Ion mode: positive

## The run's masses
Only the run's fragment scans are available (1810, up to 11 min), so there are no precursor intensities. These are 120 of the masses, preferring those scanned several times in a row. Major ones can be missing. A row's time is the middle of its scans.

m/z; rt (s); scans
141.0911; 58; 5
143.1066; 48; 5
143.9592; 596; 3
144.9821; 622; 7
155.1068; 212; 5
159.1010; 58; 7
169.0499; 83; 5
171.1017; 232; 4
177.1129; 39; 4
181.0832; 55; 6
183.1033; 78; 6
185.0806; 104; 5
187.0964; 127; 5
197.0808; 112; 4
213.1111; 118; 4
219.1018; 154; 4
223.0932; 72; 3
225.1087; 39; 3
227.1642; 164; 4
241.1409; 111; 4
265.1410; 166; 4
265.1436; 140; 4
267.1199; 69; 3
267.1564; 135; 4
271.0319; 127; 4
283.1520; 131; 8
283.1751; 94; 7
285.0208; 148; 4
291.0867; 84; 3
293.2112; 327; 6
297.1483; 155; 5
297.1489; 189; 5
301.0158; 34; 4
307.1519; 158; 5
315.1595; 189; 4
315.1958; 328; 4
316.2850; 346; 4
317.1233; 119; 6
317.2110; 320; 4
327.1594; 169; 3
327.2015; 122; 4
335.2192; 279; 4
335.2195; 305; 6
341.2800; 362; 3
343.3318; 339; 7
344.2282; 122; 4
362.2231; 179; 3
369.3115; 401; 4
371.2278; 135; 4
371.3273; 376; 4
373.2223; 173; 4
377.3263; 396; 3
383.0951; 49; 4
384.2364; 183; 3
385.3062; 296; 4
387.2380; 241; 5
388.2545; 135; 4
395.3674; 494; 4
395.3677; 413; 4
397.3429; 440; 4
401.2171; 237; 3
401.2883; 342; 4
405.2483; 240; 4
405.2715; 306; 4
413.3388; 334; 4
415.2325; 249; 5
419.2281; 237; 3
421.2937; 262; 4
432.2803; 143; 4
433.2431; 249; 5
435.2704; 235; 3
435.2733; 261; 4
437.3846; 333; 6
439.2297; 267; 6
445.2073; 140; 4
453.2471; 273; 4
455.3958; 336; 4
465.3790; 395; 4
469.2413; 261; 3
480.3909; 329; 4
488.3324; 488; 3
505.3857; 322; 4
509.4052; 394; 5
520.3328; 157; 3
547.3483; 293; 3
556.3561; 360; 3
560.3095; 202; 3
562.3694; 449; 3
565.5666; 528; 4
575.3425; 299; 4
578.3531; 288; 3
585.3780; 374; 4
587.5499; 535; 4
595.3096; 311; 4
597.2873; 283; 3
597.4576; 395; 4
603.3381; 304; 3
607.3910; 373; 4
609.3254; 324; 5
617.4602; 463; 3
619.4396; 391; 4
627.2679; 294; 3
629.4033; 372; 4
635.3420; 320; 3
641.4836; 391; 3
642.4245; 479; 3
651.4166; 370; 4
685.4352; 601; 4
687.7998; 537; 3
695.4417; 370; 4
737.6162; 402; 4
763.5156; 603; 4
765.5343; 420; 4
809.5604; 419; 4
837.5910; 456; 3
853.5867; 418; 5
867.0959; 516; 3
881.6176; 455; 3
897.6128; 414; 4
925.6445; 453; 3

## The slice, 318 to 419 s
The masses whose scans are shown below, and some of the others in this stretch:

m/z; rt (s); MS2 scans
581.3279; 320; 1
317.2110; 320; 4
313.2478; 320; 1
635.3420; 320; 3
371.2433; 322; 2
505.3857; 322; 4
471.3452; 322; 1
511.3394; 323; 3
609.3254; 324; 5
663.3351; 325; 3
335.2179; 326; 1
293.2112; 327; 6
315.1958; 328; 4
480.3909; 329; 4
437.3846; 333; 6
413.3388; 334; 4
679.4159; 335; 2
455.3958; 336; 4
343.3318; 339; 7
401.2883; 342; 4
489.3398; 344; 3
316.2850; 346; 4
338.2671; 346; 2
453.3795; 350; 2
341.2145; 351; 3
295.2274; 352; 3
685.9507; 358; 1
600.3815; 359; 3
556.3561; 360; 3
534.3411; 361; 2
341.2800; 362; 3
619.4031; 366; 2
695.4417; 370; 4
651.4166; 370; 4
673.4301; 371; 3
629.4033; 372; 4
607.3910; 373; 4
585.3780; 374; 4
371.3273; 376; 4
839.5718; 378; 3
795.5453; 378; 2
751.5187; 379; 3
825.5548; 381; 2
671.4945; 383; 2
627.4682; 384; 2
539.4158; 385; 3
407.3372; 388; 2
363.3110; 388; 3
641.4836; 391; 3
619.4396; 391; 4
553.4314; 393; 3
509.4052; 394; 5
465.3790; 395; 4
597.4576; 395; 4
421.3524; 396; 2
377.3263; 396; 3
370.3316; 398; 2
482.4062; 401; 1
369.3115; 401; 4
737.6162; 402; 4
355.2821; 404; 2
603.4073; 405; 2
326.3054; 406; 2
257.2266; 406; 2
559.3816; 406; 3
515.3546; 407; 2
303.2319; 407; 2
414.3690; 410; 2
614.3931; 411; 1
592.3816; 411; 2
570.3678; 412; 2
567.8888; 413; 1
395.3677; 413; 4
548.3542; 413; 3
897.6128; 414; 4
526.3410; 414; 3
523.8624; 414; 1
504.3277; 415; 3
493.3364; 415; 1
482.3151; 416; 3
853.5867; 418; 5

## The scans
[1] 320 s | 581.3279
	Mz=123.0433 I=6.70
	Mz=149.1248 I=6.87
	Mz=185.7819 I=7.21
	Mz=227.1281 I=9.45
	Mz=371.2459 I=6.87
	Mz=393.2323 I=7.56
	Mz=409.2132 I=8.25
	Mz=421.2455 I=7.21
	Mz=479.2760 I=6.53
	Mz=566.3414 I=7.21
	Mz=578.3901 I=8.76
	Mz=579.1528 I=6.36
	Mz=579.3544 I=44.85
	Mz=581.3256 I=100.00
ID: Formula: undetermined. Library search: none.

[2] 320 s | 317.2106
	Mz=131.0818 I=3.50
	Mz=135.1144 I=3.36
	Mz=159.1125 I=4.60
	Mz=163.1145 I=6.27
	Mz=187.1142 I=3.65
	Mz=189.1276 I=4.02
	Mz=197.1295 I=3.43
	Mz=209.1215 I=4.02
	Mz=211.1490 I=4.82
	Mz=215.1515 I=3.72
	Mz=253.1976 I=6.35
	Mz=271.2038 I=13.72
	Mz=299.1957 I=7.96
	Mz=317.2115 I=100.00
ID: Composition C20H29O3+; not identified further.

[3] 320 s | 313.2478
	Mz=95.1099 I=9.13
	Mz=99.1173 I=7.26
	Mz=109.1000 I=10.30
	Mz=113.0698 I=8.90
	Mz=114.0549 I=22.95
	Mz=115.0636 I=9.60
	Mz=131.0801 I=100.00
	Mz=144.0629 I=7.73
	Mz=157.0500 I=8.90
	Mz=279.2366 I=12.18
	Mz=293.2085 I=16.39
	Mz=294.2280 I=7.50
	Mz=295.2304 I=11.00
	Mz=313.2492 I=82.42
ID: Tentative composition C17H33N2O3+. This scan alone may not settle the call.

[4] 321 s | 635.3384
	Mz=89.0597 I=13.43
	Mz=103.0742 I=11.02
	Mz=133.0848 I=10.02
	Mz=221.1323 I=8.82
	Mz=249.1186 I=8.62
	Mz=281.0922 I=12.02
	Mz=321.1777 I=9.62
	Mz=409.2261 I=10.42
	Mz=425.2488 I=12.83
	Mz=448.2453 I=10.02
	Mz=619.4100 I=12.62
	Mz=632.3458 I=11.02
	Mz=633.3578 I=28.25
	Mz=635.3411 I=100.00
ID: Fragments with one fitting formula: 89.0597 C4H9O2+. Often a marker: 89.0597 (polyethylene glycol unit); isomers are possible. Formula: undetermined. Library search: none.

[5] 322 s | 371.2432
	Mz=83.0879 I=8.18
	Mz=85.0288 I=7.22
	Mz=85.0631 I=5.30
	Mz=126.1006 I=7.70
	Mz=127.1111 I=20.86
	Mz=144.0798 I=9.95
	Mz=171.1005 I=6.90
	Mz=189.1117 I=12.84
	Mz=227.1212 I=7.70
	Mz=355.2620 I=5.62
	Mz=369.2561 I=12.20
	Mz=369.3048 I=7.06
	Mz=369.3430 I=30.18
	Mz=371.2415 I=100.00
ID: Tentative composition C20H35O6+. This scan alone may not settle the call.

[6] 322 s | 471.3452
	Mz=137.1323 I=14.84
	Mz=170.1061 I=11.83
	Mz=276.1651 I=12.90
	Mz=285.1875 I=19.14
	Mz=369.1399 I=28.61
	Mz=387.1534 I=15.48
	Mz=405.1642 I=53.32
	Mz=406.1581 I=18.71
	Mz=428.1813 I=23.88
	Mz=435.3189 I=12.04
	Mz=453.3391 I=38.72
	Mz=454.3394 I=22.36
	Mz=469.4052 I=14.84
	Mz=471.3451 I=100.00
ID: Tentative composition C30H47O4+. This scan alone may not settle the call. Some main peaks are unassigned, so the spectrum may be mixed.

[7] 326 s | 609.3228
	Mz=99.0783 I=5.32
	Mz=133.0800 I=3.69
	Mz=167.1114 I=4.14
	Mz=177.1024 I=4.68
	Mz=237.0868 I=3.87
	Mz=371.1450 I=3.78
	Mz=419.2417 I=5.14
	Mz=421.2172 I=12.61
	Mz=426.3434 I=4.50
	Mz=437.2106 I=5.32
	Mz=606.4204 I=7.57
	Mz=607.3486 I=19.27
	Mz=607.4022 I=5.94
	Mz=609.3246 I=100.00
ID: Tentative composition C30H50NaO11+. This ion alone may not settle the call.

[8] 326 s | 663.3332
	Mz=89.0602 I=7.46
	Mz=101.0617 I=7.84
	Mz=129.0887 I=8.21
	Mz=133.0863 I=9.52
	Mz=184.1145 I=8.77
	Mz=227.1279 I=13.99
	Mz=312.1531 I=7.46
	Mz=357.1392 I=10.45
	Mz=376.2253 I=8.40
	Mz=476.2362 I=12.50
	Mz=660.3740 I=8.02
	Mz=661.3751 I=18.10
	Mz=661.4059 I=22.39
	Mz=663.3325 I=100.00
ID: Tentative composition C33H52NaO12+. This scan alone may not settle the call.

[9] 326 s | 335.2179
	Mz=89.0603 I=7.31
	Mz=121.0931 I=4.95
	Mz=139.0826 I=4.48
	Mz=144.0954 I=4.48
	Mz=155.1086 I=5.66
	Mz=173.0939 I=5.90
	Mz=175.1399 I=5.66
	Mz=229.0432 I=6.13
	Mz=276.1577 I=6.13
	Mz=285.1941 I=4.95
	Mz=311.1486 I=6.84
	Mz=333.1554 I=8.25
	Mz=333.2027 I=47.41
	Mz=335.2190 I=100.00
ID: Tentative composition C18H32NaO4+. This scan alone may not settle the call.

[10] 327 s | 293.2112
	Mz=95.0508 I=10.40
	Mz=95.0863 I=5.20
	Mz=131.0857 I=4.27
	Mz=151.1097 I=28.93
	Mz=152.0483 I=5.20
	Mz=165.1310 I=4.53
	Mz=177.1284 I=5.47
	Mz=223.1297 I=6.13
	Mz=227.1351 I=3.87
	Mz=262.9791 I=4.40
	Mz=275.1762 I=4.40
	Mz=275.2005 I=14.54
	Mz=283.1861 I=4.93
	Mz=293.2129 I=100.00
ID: Mass differences fit H2O to 275.2005. Fragments with one fitting formula: 131.0857 C10H11+. Formula: undetermined. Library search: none.

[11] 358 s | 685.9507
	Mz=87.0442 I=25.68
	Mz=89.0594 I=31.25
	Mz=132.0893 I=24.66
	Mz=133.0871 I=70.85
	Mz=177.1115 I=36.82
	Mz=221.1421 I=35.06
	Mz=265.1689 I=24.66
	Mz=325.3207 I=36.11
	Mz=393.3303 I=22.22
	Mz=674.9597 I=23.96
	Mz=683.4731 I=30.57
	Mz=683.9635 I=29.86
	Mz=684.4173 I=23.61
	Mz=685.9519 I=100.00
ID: Fragments with one fitting formula: 89.0594 C4H9O2+, 87.0442 C4H7O2+. Often a marker: 89.0594 (polyethylene glycol unit); isomers are possible. Formula: undetermined. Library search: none.

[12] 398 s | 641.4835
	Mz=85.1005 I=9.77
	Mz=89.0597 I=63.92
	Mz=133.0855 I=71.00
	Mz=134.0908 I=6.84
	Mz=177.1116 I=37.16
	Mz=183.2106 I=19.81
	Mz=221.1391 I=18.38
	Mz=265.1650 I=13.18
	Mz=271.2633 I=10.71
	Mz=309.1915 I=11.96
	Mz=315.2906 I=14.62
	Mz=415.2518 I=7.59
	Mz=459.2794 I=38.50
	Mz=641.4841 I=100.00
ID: Tentatively C13-Alcohol-10-ethoxylate, CCCCCCCCCCCCCOCCOCCOCCOCCOCCOCCOCCOCCOCCOCCO or a related isomer (C33H68O11, [M+H]+).
Peak assignments: m/z 641.4841 C33H69O11+ precursor; m/z 459.2794 C20H43O11+; m/z 415.2518 C18H39O10+; m/z 315.2906 C19H39O3+; m/z 309.1915 C14H29O7+; m/z 271.2633 C17H35O2+; m/z 265.1650 C12H25O6+; m/z 221.1391 C10H21O5+; m/z 183.2106 C13H27+; m/z 133.0855 C6H13O3+; m/z 89.0597 C4H9O2+; m/z 85.1005 C6H13+
Ranked candidates for C33H68O11 [M+H]+: C13-Alcohol-10-ethoxylate, CCCCCCCCCCCCCOCCOCCOCCOCCOCCOCCOCCOCCOCCOCCO: 0.34; CC(C)CCCCCCCCCCOCCOCCOCCOCCOCCOCCOCCOCCOCCOCCO: 0.03; none of these: 0.63

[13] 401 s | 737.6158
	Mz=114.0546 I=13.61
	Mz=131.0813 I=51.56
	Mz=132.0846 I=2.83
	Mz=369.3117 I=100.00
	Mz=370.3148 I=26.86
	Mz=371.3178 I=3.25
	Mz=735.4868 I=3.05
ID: Tentative composition C42H81N4O6+.
Peak assignments: m/z 369.3117 C21H41N2O3+; m/z 131.0813 C5H11N2O2+; m/z 114.0546 C5H8NO2+

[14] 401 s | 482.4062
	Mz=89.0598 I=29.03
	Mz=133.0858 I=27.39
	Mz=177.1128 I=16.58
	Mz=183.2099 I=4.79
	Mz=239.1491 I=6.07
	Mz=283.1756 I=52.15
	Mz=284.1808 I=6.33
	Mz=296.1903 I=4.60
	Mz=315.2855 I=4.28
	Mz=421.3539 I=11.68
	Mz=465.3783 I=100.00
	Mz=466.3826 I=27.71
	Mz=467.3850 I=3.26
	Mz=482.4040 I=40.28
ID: Ion C25H56NO7+, likely [M+NH4]+ of C25H52O7; structure open. Class: Organooxygen compounds.
Peak assignments: m/z 482.4040 C25H56NO7+ precursor; m/z 465.3783 C25H53O7+; m/z 421.3539 C23H49O6+; m/z 283.1756 C12H27O7+; m/z 239.1491 C10H23O6+; m/z 183.2099 C13H27+
Ranked candidates for C25H52O7 [M+NH4]+: CCCCCCCCCCCCCOCCOCCOCCOCCOCCOCCO: 0.33; CC(C)CCCCCCCCCCOCCOCCOCCOCCOCCOCCO: 0.15; none of these: 0.52

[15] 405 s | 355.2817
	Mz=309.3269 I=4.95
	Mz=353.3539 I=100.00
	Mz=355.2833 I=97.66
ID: Composition C19H40NaO4+; not identified further. This ion alone may not settle the call.

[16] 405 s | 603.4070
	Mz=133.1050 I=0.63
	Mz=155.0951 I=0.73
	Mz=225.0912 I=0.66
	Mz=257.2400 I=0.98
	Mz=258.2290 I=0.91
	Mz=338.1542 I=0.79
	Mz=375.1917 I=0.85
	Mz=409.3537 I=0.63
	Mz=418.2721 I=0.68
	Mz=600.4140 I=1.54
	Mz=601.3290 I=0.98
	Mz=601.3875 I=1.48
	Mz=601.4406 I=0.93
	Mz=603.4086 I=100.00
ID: Tentative composition C30H60NaO10+. This ion alone may not settle the call.

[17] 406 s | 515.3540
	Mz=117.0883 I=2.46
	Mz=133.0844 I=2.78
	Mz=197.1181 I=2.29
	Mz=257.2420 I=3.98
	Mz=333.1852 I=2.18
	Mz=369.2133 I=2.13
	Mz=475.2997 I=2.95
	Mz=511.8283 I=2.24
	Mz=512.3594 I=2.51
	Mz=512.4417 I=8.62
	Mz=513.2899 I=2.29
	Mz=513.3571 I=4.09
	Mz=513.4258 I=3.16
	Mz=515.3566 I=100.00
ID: Tentative composition C26H52NaO8+. This scan alone may not settle the call.

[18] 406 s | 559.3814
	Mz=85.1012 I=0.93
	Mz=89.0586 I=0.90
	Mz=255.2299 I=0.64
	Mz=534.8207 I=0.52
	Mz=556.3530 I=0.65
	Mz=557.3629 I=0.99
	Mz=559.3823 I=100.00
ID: Tentative composition C28H56NaO9+. This scan alone may not settle the call.

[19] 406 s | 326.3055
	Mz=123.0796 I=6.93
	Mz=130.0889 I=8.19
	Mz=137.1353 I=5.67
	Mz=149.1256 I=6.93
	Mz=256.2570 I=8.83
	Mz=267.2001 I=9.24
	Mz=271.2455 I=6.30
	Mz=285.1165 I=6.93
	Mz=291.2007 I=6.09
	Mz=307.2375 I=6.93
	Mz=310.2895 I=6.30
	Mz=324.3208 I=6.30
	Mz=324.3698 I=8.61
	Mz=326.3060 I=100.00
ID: Tentative composition C20H40NO2+.

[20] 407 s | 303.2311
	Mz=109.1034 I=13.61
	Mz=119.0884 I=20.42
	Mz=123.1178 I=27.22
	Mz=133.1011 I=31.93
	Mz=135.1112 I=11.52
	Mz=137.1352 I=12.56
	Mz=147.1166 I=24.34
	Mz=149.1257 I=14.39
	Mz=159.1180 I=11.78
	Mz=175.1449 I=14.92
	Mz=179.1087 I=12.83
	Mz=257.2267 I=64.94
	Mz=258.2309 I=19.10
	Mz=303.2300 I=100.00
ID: Composition C20H31O2+; not identified further.

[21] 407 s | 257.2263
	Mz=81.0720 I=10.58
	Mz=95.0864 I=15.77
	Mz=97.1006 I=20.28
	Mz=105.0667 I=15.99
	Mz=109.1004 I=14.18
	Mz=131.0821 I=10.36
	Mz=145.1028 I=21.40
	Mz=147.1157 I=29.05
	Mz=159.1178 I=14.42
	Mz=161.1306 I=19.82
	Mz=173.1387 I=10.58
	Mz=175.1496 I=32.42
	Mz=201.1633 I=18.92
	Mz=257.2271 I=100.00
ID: Tentative composition C19H29+. This scan alone may not settle the call.

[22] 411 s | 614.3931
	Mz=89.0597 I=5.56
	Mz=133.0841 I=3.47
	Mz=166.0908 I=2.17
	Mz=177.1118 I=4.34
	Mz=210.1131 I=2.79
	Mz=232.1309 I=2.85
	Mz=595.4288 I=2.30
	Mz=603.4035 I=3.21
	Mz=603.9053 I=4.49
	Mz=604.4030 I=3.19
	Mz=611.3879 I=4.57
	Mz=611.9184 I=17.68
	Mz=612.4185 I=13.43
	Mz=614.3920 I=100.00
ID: Fragments with one fitting formula: 89.0597 C4H9O2+. Often a marker: 89.0597 (polyethylene glycol unit); isomers are possible. Formula: undetermined. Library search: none.

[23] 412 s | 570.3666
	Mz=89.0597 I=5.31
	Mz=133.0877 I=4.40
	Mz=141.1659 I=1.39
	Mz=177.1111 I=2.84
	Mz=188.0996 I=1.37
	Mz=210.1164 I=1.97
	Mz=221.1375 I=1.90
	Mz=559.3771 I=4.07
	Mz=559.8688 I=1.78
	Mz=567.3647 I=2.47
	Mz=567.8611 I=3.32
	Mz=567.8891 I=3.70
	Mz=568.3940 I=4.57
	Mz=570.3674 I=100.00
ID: Fragments with one fitting formula: 89.0597 C4H9O2+. Often a marker: 89.0597 (polyethylene glycol unit); isomers are possible. Formula: undetermined. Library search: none.

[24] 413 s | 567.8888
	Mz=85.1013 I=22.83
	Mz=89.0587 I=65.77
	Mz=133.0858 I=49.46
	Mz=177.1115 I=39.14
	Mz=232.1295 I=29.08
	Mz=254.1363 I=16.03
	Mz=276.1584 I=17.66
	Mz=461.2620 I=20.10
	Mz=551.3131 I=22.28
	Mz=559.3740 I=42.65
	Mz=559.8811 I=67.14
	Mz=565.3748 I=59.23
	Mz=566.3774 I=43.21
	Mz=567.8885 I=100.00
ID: Fragments with one fitting formula: 133.0858 C6H13O3+, 85.1013 C6H13+. Often a marker: 133.0858 (polyethylene glycol unit); isomers are possible. Formula: undetermined. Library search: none.

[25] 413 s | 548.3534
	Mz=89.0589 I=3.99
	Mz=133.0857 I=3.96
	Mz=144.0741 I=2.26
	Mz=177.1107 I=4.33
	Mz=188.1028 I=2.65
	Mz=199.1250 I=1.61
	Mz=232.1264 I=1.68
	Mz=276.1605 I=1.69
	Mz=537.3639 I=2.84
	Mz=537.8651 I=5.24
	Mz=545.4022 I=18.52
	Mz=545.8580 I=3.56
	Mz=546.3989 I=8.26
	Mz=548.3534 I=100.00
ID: Fragments with one fitting formula: 133.0857 C6H13O3+. Often a marker: 133.0857 (polyethylene glycol unit); isomers are possible. Formula: undetermined. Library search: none.

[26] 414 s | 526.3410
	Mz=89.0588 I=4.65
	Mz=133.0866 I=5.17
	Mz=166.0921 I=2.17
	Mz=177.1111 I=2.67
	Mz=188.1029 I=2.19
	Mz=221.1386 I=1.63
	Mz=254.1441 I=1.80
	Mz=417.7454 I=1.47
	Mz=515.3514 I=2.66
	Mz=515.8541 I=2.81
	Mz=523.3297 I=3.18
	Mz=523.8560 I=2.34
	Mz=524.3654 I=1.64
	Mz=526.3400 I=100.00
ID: Fragments with one fitting formula: 133.0866 C6H13O3+. Often a marker: 133.0866 (polyethylene glycol unit); isomers are possible. Formula: undetermined. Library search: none.

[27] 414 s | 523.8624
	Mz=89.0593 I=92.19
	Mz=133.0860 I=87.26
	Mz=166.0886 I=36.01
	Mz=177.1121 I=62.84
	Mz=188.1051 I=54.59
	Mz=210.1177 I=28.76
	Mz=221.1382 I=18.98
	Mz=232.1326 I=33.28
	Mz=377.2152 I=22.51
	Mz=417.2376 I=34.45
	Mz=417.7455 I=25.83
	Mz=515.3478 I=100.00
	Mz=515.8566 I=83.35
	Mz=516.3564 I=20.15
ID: Fragments with one fitting formula: 133.0860 C6H13O3+, 89.0593 C4H9O2+. Often a marker: 133.0860 (polyethylene glycol unit), 89.0593 (polyethylene glycol unit); isomers are possible. Formula: undetermined. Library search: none.

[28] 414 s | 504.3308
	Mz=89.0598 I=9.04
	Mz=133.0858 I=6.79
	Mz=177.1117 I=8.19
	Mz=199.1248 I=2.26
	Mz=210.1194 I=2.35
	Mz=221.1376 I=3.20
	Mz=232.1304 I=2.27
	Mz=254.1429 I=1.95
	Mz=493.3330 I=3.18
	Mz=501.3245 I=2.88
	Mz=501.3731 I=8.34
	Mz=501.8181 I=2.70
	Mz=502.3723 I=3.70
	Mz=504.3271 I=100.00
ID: Fragments with one fitting formula: 133.0858 C6H13O3+, 89.0598 C4H9O2+. Often a marker: 133.0858 (polyethylene glycol unit), 89.0598 (polyethylene glycol unit); isomers are possible. Formula: undetermined. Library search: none.

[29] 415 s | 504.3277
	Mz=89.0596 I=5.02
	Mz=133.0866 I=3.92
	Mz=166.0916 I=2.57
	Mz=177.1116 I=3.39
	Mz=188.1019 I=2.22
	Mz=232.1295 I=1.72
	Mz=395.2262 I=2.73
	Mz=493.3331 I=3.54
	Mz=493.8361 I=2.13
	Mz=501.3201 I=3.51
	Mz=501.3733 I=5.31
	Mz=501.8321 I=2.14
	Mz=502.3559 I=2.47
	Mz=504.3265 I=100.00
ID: Fragments with one fitting formula: 133.0866 C6H13O3+, 89.0596 C4H9O2+. Often a marker: 133.0866 (polyethylene glycol unit), 89.0596 (polyethylene glycol unit); isomers are possible. Formula: undetermined. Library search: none.

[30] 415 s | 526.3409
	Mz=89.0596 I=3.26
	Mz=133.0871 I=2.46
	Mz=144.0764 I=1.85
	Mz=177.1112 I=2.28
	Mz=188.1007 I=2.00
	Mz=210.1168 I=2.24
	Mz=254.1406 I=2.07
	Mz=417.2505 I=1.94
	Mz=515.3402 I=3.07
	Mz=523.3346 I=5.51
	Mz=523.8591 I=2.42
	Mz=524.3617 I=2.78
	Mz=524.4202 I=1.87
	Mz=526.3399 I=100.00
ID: Fragments with one fitting formula: 144.0764 C5H10N3O2+, 89.0596 C4H9O2+. Often a marker: 89.0596 (polyethylene glycol unit); isomers are possible. Formula: undetermined. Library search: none.

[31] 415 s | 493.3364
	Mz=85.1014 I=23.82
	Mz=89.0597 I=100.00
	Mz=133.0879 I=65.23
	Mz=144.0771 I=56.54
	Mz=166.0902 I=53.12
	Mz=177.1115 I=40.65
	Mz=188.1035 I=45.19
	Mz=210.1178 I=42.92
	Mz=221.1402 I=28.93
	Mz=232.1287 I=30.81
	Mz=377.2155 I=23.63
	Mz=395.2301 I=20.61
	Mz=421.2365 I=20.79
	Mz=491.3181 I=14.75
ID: Tentative composition C25H49O9+. This scan alone may not settle the call.

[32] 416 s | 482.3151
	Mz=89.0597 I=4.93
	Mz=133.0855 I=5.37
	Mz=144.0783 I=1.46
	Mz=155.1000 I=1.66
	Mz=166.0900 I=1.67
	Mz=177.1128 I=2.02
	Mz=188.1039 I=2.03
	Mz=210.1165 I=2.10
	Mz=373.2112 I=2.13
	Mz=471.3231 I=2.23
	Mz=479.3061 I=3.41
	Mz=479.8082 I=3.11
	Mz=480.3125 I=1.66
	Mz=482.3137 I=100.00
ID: Fragments with one fitting formula: 89.0597 C4H9O2+. Often a marker: 89.0597 (polyethylene glycol unit); isomers are possible. Formula: undetermined. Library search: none.

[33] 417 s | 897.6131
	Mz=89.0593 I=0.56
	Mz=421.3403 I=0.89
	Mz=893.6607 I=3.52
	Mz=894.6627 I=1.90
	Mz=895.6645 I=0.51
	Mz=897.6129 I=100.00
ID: Tentative composition C44H90NaO16+. This ion alone may not settle the call.

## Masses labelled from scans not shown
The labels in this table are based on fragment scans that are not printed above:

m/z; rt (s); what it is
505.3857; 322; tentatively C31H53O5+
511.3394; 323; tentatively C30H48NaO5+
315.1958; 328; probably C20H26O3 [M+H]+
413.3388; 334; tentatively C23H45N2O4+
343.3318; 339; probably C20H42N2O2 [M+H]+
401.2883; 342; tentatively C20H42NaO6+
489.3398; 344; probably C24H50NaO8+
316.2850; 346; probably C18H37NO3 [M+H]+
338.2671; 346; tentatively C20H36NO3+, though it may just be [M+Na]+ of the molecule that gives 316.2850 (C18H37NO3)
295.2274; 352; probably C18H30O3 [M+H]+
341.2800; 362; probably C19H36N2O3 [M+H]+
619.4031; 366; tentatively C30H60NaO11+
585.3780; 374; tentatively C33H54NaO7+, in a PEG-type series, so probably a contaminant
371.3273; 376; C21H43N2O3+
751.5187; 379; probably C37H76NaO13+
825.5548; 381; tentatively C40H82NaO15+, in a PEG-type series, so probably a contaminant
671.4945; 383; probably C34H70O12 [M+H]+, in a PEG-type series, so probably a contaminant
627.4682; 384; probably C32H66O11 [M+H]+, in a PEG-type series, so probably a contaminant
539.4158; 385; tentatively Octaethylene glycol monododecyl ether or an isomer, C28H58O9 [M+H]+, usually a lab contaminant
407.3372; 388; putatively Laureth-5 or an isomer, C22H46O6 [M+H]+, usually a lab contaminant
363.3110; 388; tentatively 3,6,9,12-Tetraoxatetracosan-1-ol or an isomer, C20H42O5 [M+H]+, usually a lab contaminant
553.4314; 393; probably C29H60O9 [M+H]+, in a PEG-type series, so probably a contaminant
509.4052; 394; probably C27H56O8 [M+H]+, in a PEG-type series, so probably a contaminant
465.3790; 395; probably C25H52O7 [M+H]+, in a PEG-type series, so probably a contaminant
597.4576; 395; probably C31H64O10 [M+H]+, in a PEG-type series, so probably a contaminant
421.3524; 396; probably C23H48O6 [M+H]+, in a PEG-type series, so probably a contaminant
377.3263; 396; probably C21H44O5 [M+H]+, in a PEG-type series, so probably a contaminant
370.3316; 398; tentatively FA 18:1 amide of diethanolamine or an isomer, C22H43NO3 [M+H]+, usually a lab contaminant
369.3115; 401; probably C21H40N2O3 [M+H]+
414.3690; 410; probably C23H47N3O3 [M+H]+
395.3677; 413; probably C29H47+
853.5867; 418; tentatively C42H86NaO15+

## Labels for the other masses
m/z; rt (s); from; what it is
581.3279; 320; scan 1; no label
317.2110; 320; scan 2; probably C20H29O3+
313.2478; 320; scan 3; tentatively C17H33N2O3+
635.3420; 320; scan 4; no label
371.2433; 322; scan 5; tentatively C20H35O6+
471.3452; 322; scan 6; tentatively C30H47O4+ (the spectrum may be mixed)
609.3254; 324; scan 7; tentatively C30H50NaO11+
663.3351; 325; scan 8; tentatively C33H52NaO12+
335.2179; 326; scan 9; tentatively C18H32NaO4+
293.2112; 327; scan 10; no label
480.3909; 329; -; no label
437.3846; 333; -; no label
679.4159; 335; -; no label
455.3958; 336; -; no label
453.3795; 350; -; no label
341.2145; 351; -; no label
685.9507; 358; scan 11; no label
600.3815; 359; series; probably an ethoxylated polymer, in a series with steps of C2H4O
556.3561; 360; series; probably an ethoxylated polymer, in a series with steps of C2H4O
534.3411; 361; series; probably an ethoxylated polymer, in a series with steps of C2H4O
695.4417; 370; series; probably an ethoxylated polymer, in a series with steps of C2H4O
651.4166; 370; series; probably an ethoxylated polymer, in a series with steps of C2H4O
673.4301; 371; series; probably an ethoxylated polymer, in a series with steps of C2H4O
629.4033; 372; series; probably an ethoxylated polymer, in a series with steps of C2H4O
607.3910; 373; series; probably an ethoxylated polymer, in a series with steps of C2H4O
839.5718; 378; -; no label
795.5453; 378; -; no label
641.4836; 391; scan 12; tentatively C13-Alcohol-10-ethoxylate or an isomer, C33H68O11 [M+H]+, usually a lab contaminant
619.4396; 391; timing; probably [M+Na]+ of the molecule that gives 597.4576 (C31H64O10), in a PEG-type series, so probably a contaminant
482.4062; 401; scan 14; probably C25H52O7 [M+NH4]+
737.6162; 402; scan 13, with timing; probably [2M+H]+ of the molecule that gives 369.3115 (C21H40N2O3)
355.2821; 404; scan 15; probably C19H40NaO4+
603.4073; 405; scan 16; tentatively C30H60NaO10+
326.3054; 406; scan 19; tentatively C20H40NO2+
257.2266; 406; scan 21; tentatively C19H29+
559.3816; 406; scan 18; tentatively C28H56NaO9+
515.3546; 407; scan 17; tentatively C26H52NaO8+
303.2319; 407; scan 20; probably C20H31O2+
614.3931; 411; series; probably an ethoxylated polymer, in a series with steps of C2H4O
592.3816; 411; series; probably an ethoxylated polymer, in a series with steps of C2H4O
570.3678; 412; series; probably an ethoxylated polymer, in a series with steps of C2H4O
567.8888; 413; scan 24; no label
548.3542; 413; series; probably an ethoxylated polymer, in a series with steps of C2H4O
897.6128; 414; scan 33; tentatively C44H90NaO16+
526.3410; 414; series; probably an ethoxylated polymer, in a series with steps of C2H4O
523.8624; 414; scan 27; no label
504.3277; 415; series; probably an ethoxylated polymer, in a series with steps of C2H4O
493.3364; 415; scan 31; tentatively C25H49O9+
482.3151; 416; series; probably an ethoxylated polymer, in a series with steps of C2H4O

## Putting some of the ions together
- At 395 s, 2 masses probably come from one molecule, C31H64O10, in a PEG-type series, so probably a contaminant: 597.4576 [M+H]+ and 619.4396 [M+Na]+.
- At 401 s, 2 masses probably come from one molecule, C21H40N2O3: 369.3115 [M+H]+ and 737.6162 [2M+H]+.